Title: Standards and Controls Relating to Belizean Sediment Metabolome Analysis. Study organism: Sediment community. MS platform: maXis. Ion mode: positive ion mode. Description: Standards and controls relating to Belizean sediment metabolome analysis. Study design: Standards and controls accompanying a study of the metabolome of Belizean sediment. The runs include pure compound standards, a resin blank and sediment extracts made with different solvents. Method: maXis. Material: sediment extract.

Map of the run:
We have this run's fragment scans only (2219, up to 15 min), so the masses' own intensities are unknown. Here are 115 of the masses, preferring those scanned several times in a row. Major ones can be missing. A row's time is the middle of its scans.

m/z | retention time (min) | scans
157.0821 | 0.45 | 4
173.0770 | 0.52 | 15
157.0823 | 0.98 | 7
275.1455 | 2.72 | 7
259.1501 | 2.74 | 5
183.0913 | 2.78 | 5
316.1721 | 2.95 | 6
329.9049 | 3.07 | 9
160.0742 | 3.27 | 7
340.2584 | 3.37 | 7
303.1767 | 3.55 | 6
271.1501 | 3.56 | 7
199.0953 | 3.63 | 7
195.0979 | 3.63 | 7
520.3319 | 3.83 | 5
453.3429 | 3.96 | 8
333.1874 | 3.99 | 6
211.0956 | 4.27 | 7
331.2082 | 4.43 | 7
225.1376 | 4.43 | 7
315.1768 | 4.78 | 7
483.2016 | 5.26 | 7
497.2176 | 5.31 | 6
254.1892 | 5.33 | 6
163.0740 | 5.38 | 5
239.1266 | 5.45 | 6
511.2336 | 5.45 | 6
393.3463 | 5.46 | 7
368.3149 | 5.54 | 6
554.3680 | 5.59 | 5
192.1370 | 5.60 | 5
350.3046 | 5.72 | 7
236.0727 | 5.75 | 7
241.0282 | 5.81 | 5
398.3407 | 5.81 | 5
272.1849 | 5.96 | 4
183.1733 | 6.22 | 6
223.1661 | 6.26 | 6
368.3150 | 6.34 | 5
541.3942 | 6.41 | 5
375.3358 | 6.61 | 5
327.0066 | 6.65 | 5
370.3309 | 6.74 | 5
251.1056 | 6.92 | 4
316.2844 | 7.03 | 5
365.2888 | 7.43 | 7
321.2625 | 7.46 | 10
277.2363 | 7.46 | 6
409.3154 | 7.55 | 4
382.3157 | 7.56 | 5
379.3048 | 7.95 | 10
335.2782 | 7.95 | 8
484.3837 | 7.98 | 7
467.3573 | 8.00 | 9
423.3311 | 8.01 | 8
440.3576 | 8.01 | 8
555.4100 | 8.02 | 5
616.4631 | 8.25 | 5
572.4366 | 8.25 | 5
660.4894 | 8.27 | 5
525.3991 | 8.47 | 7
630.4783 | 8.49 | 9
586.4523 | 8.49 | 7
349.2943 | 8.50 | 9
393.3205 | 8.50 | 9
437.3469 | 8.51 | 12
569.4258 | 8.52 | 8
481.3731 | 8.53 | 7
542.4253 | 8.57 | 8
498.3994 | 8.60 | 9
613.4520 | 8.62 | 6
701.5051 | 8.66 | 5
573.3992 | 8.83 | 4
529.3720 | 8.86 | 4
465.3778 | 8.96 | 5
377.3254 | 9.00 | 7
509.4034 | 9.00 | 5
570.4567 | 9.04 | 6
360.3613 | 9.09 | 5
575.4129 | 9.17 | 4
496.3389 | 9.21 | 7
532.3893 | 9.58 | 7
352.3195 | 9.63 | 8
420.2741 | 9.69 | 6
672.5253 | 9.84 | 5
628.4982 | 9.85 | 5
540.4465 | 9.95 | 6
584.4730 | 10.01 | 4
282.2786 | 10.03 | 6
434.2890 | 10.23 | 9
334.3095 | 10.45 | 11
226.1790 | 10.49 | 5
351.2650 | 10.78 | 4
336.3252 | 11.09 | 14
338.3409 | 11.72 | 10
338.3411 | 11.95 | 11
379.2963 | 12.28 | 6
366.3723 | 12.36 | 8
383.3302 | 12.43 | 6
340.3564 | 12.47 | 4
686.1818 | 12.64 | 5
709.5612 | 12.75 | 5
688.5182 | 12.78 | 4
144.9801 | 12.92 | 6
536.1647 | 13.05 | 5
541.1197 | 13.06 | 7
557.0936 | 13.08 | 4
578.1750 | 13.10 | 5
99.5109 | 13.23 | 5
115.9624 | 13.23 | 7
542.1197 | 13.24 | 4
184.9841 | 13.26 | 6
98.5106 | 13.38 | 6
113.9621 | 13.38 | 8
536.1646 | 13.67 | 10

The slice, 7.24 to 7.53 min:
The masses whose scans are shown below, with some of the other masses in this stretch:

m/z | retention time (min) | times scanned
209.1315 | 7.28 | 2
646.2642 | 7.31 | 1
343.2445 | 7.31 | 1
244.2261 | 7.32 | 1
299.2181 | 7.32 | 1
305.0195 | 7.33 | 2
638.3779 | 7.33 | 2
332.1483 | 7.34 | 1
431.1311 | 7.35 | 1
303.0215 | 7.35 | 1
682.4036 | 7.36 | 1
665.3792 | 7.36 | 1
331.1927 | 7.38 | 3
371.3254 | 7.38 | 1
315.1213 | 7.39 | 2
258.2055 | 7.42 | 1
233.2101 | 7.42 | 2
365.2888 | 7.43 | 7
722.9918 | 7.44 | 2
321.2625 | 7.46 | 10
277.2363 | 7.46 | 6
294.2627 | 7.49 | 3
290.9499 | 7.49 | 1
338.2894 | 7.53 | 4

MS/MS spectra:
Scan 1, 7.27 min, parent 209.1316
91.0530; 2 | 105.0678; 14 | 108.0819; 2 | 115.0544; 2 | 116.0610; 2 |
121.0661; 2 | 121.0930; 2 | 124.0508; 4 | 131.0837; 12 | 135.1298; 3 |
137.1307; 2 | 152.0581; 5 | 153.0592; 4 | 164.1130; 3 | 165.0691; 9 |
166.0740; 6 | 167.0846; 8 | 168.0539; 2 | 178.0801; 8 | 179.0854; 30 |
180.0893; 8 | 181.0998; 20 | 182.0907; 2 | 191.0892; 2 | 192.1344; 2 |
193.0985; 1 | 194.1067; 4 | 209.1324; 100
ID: Tentative composition C16H17+. This spectrum alone may not be enough to confirm it.

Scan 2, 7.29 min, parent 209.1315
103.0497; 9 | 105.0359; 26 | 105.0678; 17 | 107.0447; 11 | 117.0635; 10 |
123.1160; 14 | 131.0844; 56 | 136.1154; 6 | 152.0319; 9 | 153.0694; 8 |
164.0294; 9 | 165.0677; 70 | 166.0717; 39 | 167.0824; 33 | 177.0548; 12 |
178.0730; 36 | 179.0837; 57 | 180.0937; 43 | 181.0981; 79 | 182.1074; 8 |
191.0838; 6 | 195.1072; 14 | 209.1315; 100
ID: Tentative composition C16H17+. This spectrum alone may not be enough to confirm it. Much of the strong signal is not assigned to this ion.

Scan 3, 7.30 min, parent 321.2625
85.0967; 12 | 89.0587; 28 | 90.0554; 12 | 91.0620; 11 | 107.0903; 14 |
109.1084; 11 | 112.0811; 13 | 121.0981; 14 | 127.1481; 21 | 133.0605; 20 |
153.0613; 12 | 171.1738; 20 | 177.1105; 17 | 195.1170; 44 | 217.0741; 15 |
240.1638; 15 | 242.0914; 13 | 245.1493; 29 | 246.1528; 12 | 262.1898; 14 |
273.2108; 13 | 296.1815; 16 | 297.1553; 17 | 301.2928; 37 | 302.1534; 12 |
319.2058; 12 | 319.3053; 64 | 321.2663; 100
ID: Low-mass fragments fit 171.1738 C11H23O+, 89.0587 C4H9O2+. No formula scored well. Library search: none.

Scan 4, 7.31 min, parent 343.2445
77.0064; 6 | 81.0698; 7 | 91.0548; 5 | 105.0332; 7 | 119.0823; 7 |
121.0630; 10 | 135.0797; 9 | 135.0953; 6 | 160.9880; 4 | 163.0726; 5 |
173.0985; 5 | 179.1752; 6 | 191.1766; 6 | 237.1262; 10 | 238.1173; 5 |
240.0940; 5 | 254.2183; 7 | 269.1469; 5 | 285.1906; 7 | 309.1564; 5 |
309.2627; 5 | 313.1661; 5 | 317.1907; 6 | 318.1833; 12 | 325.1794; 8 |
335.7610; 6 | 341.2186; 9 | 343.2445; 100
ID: Composition C17H36NaO5+; not identified further. This ion alone may not settle the call.

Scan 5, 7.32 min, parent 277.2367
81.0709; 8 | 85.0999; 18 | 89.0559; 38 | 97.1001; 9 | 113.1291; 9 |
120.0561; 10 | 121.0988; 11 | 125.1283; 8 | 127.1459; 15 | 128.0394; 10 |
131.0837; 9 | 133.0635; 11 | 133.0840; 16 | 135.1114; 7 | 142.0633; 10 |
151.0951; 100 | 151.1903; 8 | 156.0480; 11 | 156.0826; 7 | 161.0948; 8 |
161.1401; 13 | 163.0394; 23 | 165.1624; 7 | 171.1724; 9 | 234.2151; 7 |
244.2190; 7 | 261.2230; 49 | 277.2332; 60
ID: Low-mass fragments fit 85.0999 C6H13+. No formula scored well. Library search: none.

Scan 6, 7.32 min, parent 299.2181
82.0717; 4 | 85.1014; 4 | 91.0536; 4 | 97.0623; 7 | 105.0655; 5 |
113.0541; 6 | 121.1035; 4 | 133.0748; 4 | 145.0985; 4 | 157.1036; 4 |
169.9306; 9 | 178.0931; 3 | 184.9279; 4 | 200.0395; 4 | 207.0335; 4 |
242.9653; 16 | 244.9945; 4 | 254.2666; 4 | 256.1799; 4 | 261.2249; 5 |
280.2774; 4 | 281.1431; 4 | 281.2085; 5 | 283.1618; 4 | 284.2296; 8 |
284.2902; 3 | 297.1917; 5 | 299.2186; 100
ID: Composition C15H32NaO4+; not identified further. This ion alone may not settle the call.

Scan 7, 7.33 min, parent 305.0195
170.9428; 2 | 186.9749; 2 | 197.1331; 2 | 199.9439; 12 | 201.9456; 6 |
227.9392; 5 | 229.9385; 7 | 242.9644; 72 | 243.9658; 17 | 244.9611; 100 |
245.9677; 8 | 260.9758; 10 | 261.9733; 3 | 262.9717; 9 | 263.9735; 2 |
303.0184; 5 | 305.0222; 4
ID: Reads as inorganic or metal-containing ion. (p = 0.80)

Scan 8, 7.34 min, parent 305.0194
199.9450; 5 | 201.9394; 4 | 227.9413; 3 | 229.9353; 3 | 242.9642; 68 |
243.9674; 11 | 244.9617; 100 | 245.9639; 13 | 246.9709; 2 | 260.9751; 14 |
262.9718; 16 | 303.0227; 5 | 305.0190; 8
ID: Reads as inorganic or metal-containing ion. (p = 0.80)

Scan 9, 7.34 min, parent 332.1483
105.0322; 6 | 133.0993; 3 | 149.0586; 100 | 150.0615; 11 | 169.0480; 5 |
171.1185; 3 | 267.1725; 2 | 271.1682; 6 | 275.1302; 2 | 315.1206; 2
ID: Composition C18H22NO5+; not identified further. This ion alone may not settle the call. (p = 0.92).
Peaks: 169.0480 C8H9O4+ | 149.0586 C9H9O2+ | 105.0322 C7H5O+

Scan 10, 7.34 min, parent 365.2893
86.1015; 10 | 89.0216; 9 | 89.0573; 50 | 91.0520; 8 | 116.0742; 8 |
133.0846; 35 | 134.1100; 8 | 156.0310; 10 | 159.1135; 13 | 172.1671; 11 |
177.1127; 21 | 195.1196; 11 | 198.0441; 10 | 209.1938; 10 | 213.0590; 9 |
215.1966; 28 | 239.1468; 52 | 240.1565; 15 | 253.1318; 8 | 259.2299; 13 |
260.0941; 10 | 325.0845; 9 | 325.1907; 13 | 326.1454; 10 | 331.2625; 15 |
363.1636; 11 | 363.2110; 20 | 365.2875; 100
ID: Tentative composition C19H41O6+.

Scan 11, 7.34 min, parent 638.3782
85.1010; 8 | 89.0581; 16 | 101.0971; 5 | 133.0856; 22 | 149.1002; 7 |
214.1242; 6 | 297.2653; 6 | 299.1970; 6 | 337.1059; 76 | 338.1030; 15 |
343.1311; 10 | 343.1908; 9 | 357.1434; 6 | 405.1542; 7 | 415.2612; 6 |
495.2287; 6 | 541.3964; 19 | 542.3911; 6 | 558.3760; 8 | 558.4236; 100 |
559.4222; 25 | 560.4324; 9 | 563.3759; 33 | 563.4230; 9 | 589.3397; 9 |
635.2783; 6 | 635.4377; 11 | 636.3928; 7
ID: Low-mass fragments fit 133.0856 C6H13O3+, 85.1010 C6H13+. No formula scored well. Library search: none.

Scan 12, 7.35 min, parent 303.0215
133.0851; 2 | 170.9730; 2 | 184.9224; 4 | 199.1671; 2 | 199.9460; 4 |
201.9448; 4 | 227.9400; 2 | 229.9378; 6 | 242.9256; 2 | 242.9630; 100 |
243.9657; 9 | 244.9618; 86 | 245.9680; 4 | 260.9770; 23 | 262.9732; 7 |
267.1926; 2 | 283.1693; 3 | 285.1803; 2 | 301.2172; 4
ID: Tentative composition C12H16BrO4+.

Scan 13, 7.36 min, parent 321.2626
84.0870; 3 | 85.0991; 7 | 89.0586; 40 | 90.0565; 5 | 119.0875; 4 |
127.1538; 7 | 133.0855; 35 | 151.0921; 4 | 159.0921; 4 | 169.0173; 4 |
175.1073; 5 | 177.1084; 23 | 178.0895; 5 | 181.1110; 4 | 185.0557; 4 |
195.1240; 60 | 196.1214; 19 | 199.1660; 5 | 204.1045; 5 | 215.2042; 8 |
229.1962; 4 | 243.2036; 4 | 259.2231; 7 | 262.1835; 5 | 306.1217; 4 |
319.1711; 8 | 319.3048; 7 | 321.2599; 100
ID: C17H37O5+; most likely C17H36O5 as [M+H]+. No structure assigned.

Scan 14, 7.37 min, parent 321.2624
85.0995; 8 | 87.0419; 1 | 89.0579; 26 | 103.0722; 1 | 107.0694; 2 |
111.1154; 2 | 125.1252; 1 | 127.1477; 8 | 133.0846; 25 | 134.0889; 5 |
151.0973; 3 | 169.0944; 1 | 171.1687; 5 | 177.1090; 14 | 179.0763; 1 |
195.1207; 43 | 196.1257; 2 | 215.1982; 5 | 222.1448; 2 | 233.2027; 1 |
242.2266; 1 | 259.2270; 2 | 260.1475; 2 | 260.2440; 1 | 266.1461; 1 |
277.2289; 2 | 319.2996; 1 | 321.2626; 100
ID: C17H37O5+; most likely C17H36O5 as [M+H]+. No structure assigned. (p = 0.88). Likely class: Organooxygen compounds. A better scan would help confirm this.
Peaks: 321.2626 C17H37O5+ (precursor) | 215.1982 C13H27O2+ | 195.1207 C8H19O5+ | 127.1477 C9H19+ | 111.1154 C8H15+ | 107.0694 C4H11O3+
Structure candidates for C17H36O5 [M+H]+, most likely first: 2-[2-[2-(2-nonoxyethoxy)ethoxy]ethoxy]ethanol, CCCCCCCCCOCCOCCOCCOCCO: 0.37 | 2-[2-[2-[2-(3-methyloctoxy)ethoxy]ethoxy]ethoxy]ethanol, CCCCCC(C)CCOCCOCCOCCOCCO: 0.05 | 2-[2-[2-(2-nonan-5-yloxyethoxy)ethoxy]ethoxy]ethanol, CCCCC(CCCC)OCCOCCOCCOCCO: 0.04 | 2-[2-[2-[2-(2-methyloctoxy)ethoxy]ethoxy]ethoxy]ethanol, CCCCCCC(C)COCCOCCOCCOCCO: 0.04 | 2-[2-[2-(2-nonan-4-yloxyethoxy)ethoxy]ethoxy]ethanol, CCCCCC(CCC)OCCOCCOCCOCCO: 0.03 | not listed: 0.47

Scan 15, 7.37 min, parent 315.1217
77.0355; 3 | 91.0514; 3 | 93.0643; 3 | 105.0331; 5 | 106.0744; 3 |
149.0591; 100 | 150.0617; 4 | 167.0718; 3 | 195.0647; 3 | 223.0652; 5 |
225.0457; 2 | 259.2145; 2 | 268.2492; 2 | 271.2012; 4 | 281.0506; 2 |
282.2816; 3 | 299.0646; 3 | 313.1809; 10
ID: C18H19O5+; most likely C18H18O5 as [M+H]+. No structure assigned. (p = 0.81).
Peaks: 149.0591 C9H9O2+ | 105.0331 C7H5O+

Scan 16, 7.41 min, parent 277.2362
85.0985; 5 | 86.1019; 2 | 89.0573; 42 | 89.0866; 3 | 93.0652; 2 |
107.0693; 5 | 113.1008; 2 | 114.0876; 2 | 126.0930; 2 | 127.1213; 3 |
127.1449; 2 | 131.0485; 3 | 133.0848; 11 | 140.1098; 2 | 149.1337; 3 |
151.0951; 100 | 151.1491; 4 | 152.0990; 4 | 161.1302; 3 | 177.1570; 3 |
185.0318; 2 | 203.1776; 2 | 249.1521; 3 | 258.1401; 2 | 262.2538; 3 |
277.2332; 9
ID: C15H33O4+; most likely C15H32O4 as [M+H]+. No structure assigned. A better scan would help confirm this. (p = 0.76).
Peaks: 277.2332 C15H33O4+ (precursor) | 151.0951 C6H15O4+ | 107.0693 C4H11O3+
Structure candidates for C15H32O4 [M+H]+, most likely first: 2-[2-(2-nonoxyethoxy)ethoxy]ethanol, CCCCCCCCCOCCOCCOCCO: 0.36 | not listed: 0.64

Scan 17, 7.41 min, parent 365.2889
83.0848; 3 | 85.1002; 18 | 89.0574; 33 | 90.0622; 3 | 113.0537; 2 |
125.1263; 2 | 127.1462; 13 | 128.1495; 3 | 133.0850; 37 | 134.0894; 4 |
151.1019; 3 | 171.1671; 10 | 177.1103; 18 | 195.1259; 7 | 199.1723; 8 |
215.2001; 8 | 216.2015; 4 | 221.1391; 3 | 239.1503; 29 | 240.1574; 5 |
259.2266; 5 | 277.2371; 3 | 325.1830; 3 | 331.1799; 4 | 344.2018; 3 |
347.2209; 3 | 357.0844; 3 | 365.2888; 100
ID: Tentative composition C19H41O6+. A better scan would help confirm this.

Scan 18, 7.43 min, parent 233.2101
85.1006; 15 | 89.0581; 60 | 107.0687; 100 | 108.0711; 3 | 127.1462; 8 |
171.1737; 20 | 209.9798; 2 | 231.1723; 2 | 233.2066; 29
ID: Tentative composition C13H29O3+. This spectrum alone may not be enough to confirm it. (p = 0.81).
Peaks: 171.1737 C11H23O+ | 107.0687 C4H11O3+ | 85.1006 C6H13+
Structure candidates for C13H28O3 [M+H]+, most likely first: 2-(2-nonoxyethoxy)ethanol, CCCCCCCCCOCCOCCO: 0.19 | 2-[2-(7-methyloctoxy)ethoxy]ethanol, CC(C)CCCCCCOCCOCCO: 0.07 | not listed: 0.74

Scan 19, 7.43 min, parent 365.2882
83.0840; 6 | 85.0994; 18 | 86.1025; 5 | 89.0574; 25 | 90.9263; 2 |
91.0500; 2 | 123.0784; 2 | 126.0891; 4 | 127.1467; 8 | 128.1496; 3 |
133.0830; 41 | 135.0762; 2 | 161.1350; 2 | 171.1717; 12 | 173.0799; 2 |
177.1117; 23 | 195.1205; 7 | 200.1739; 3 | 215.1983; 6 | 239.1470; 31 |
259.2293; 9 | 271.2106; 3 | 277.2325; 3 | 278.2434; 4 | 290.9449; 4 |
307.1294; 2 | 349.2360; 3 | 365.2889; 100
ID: Tentative composition C19H41O6+. A better scan would help confirm this.

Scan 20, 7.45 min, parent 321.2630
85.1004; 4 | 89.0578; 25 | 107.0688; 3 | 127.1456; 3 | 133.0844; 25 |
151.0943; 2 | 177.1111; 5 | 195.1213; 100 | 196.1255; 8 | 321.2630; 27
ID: C17H37O5+; most likely C17H36O5 as [M+H]+. No structure assigned. (p = 0.99). Likely class: Organooxygen compounds.
Peaks: 321.2630 C17H37O5+ (precursor) | 195.1213 C8H19O5+ | 85.1004 C6H13+
Structure candidates for C17H36O5 [M+H]+, most likely first: 2-[2-[2-(2-nonoxyethoxy)ethoxy]ethoxy]ethanol, CCCCCCCCCOCCOCCOCCOCCO: 0.30 | 2-[2-[2-[2-(2-methyloctoxy)ethoxy]ethoxy]ethoxy]ethanol, CCCCCCC(C)COCCOCCOCCOCCO: 0.04 | not listed: 0.66

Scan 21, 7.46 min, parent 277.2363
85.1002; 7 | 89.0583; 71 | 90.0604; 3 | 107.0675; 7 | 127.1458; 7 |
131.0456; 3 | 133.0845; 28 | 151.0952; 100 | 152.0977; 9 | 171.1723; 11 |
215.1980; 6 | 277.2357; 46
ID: C15H33O4+; most likely C15H32O4 as [M+H]+. No structure assigned. A better scan would help confirm this. (p = 0.76).
Peaks: 277.2357 C15H33O4+ (precursor) | 171.1723 C11H23O+ | 151.0952 C6H15O4+ | 85.1002 C6H13+
Structure candidates for C15H32O4 [M+H]+, most likely first: 2-[2-(2-nonoxyethoxy)ethoxy]ethanol, CCCCCCCCCOCCOCCOCCO: 0.36 | not listed: 0.64

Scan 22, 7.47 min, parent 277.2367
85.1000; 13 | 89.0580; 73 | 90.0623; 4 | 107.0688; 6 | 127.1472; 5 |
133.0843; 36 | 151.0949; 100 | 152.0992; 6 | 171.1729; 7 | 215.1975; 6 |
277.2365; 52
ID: [M+H]+ of C15H32O4, probably 2-[2-(2-nonoxyethoxy)ethoxy]ethanol, CCCCCCCCCOCCOCCOCCO. (p = 0.72).
Peaks: 277.2365 C15H33O4+ (precursor) | 171.1729 C11H23O+ (piece *CCOCCCCCCCCC) | 151.0949 C6H15O4+ (piece *OCCOCCOCCO) | 127.1472 C9H19+ (piece *CCCCCCCCC) | 107.0688 C4H11O3+ (piece *OCCOCCO) | 85.1000 C6H13+ (piece *CCCCCC)
Structure candidates for C15H32O4 [M+H]+, most likely first: 2-[2-(2-nonoxyethoxy)ethoxy]ethanol, CCCCCCCCCOCCOCCOCCO: 0.72 | 2-[2-[2-(2-methyloctoxy)ethoxy]ethoxy]ethanol, CCCCCCC(C)COCCOCCOCCO: 0.03 | not listed: 0.25

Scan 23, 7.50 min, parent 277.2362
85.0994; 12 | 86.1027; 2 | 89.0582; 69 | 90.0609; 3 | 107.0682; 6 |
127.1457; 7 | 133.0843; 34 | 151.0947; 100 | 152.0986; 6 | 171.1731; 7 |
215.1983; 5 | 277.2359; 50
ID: C15H33O4+; most likely C15H32O4 as [M+H]+. No structure assigned. A better scan would help confirm this. (p = 0.74).
Peaks: 277.2359 C15H33O4+ (precursor) | 215.1983 C13H27O2+ | 171.1731 C11H23O+ | 151.0947 C6H15O4+
Structure candidates for C15H32O4 [M+H]+, most likely first: 2-[2-(2-nonoxyethoxy)ethoxy]ethanol, CCCCCCCCCOCCOCCOCCO: 0.36 | not listed: 0.64

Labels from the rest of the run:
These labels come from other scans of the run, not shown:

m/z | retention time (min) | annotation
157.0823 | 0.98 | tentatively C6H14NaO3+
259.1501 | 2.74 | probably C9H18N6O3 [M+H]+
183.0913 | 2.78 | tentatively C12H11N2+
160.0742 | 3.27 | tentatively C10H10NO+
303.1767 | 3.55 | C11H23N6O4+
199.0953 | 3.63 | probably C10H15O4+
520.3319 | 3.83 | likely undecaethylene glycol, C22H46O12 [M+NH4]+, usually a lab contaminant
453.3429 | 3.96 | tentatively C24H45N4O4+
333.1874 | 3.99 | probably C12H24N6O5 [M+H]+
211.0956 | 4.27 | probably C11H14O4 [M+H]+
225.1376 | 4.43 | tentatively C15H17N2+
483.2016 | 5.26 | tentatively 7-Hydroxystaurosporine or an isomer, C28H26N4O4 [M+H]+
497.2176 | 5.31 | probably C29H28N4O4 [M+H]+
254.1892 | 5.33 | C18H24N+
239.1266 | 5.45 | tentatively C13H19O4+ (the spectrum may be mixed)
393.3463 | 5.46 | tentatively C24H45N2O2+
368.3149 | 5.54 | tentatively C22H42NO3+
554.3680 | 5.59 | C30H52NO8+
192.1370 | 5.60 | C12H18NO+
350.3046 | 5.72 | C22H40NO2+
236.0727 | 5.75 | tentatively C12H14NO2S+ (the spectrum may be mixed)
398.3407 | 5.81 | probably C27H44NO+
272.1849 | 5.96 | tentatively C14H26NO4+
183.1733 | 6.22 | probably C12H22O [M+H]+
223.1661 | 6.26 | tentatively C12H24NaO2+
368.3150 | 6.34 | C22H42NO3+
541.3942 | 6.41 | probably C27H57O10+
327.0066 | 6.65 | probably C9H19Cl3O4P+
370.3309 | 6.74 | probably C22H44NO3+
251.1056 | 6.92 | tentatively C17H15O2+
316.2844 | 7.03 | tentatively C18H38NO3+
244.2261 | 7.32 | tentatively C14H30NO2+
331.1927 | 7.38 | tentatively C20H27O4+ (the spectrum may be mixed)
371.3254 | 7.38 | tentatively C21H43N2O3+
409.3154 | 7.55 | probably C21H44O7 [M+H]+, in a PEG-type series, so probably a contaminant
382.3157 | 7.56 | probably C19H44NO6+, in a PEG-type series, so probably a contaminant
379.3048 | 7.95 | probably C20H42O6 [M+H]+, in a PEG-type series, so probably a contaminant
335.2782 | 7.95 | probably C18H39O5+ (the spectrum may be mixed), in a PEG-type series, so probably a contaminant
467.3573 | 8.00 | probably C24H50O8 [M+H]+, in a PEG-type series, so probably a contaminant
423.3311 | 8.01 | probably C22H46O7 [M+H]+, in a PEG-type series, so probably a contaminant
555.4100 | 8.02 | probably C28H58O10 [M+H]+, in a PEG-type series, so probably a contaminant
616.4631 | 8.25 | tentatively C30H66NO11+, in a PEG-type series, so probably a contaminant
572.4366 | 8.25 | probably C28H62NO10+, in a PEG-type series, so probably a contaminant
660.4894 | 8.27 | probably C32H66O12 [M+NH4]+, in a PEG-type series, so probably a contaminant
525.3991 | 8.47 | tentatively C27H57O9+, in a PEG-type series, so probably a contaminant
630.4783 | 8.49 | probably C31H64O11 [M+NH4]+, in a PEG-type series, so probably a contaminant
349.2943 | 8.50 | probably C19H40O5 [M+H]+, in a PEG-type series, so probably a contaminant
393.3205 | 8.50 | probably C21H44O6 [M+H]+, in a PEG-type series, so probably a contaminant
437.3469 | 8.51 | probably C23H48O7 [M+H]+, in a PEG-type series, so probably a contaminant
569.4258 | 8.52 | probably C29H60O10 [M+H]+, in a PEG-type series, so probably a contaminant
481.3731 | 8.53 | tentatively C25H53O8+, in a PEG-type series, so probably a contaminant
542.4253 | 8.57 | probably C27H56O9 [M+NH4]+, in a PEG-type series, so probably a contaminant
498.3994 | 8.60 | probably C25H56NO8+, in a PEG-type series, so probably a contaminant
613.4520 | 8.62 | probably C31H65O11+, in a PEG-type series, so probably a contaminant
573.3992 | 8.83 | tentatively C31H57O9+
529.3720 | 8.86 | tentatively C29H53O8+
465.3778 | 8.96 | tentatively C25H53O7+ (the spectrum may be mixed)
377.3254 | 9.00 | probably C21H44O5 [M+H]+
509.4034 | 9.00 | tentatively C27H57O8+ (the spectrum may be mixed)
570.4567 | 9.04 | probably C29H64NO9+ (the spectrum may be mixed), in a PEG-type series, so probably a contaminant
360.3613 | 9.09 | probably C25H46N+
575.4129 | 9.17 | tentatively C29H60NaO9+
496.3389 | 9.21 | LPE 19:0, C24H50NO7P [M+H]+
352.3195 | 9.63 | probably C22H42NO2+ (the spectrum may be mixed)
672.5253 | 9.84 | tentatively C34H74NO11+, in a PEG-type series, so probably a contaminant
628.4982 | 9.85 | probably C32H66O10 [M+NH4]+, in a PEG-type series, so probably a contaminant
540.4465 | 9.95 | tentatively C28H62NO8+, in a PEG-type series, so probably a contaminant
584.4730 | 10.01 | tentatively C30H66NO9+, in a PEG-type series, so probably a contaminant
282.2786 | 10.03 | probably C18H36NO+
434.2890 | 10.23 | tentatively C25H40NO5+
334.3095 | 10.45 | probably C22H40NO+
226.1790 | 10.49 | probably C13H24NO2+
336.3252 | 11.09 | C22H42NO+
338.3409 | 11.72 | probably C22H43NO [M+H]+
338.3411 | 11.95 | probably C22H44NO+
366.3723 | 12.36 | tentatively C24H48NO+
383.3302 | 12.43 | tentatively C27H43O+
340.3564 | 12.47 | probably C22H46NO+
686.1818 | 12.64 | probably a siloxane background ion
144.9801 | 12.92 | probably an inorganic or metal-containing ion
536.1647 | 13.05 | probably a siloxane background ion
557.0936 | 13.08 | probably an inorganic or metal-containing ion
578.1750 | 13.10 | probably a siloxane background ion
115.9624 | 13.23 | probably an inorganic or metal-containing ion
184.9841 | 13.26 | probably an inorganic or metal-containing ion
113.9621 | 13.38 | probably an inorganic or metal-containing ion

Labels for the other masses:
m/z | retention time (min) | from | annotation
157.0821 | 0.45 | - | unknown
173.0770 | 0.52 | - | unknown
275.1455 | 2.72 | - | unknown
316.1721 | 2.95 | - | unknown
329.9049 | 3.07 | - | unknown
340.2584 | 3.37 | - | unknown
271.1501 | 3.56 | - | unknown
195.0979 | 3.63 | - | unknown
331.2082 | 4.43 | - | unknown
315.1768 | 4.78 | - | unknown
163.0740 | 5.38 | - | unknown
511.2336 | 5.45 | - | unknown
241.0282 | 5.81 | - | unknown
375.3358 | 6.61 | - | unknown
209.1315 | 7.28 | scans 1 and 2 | tentatively C16H17+
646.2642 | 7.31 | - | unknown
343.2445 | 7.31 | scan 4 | probably C17H36NaO5+
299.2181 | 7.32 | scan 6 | probably C15H32NaO4+
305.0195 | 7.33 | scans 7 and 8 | probably an inorganic or metal-containing ion
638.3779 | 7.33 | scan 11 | unknown
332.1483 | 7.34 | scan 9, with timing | probably [M+NH4]+ of the molecule that gives 315.1213 (C18H18O5)
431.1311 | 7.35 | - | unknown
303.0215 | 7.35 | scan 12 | tentatively C12H16BrO4+
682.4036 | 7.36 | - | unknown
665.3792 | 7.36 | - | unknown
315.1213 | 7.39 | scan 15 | probably C18H18O5 [M+H]+
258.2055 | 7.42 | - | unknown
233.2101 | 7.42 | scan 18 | tentatively C13H29O3+, in a PEG-type series, so probably a contaminant
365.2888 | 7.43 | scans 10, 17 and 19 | tentatively C19H41O6+, in a PEG-type series, so probably a contaminant
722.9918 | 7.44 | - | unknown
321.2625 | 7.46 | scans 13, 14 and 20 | probably C17H36O5 [M+H]+, in a PEG-type series, so probably a contaminant
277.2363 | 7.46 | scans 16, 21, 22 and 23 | likely 2-[2-(2-nonoxyethoxy)ethoxy]ethanol, C15H32O4 [M+H]+, usually a lab contaminant
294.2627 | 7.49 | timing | probably [M+NH4]+ of the molecule that gives 277.2363 (likely 2-[2-(2-nonoxyethoxy)ethoxy]ethanol), usually a lab contaminant
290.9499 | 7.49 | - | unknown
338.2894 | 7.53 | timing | probably [M+NH4]+ of the molecule that gives 321.2625 (C17H36O5), in a PEG-type series, so probably a contaminant
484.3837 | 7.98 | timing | probably [M+NH4]+ of the molecule that gives 467.3573 (C24H50O8), in a PEG-type series, so probably a contaminant
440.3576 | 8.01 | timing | probably [M+NH4]+ of the molecule that gives 423.3311 (C22H46O7), in a PEG-type series, so probably a contaminant
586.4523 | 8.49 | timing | probably [M+NH4]+ of the molecule that gives 569.4258 (C29H60O10), in a PEG-type series, so probably a contaminant
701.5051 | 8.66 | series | likely a PEG-type polymer or detergent, in a series with steps of C2H4O
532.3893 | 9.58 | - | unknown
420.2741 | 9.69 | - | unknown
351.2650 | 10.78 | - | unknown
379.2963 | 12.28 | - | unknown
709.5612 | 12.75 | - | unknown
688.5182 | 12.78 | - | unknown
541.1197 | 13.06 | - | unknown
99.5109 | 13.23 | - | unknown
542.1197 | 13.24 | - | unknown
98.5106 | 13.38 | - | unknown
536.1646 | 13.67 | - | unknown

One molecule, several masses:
- At 7.39 min, 2 masses probably come from one molecule, C18H18O5: 315.1213 [M+H]+ and 332.1483 [M+NH4]+.
- At 7.46 min, 2 masses probably come from one molecule, C17H36O5, in a PEG-type series, so probably a contaminant: 321.2625 [M+H]+ and 338.2894 [M+NH4]+.
- At 7.46 min, 2 masses probably come from one molecule, likely 2-[2-(2-nonoxyethoxy)ethoxy]ethanol (C15H32O4), usually a lab contaminant: 277.2363 [M+H]+ and 294.2627 [M+NH4]+.
- At 8.00 min, 2 masses probably come from one molecule, C24H50O8, in a PEG-type series, so probably a contaminant: 467.3573 [M+H]+ and 484.3837 [M+NH4]+.
- At 8.01 min, 2 masses probably come from one molecule, C22H46O7, in a PEG-type series, so probably a contaminant: 423.3311 [M+H]+ and 440.3576 [M+NH4]+.
- At 8.52 min, 2 masses probably come from one molecule, C29H60O10, in a PEG-type series, so probably a contaminant: 569.4258 [M+H]+ and 586.4523 [M+NH4]+.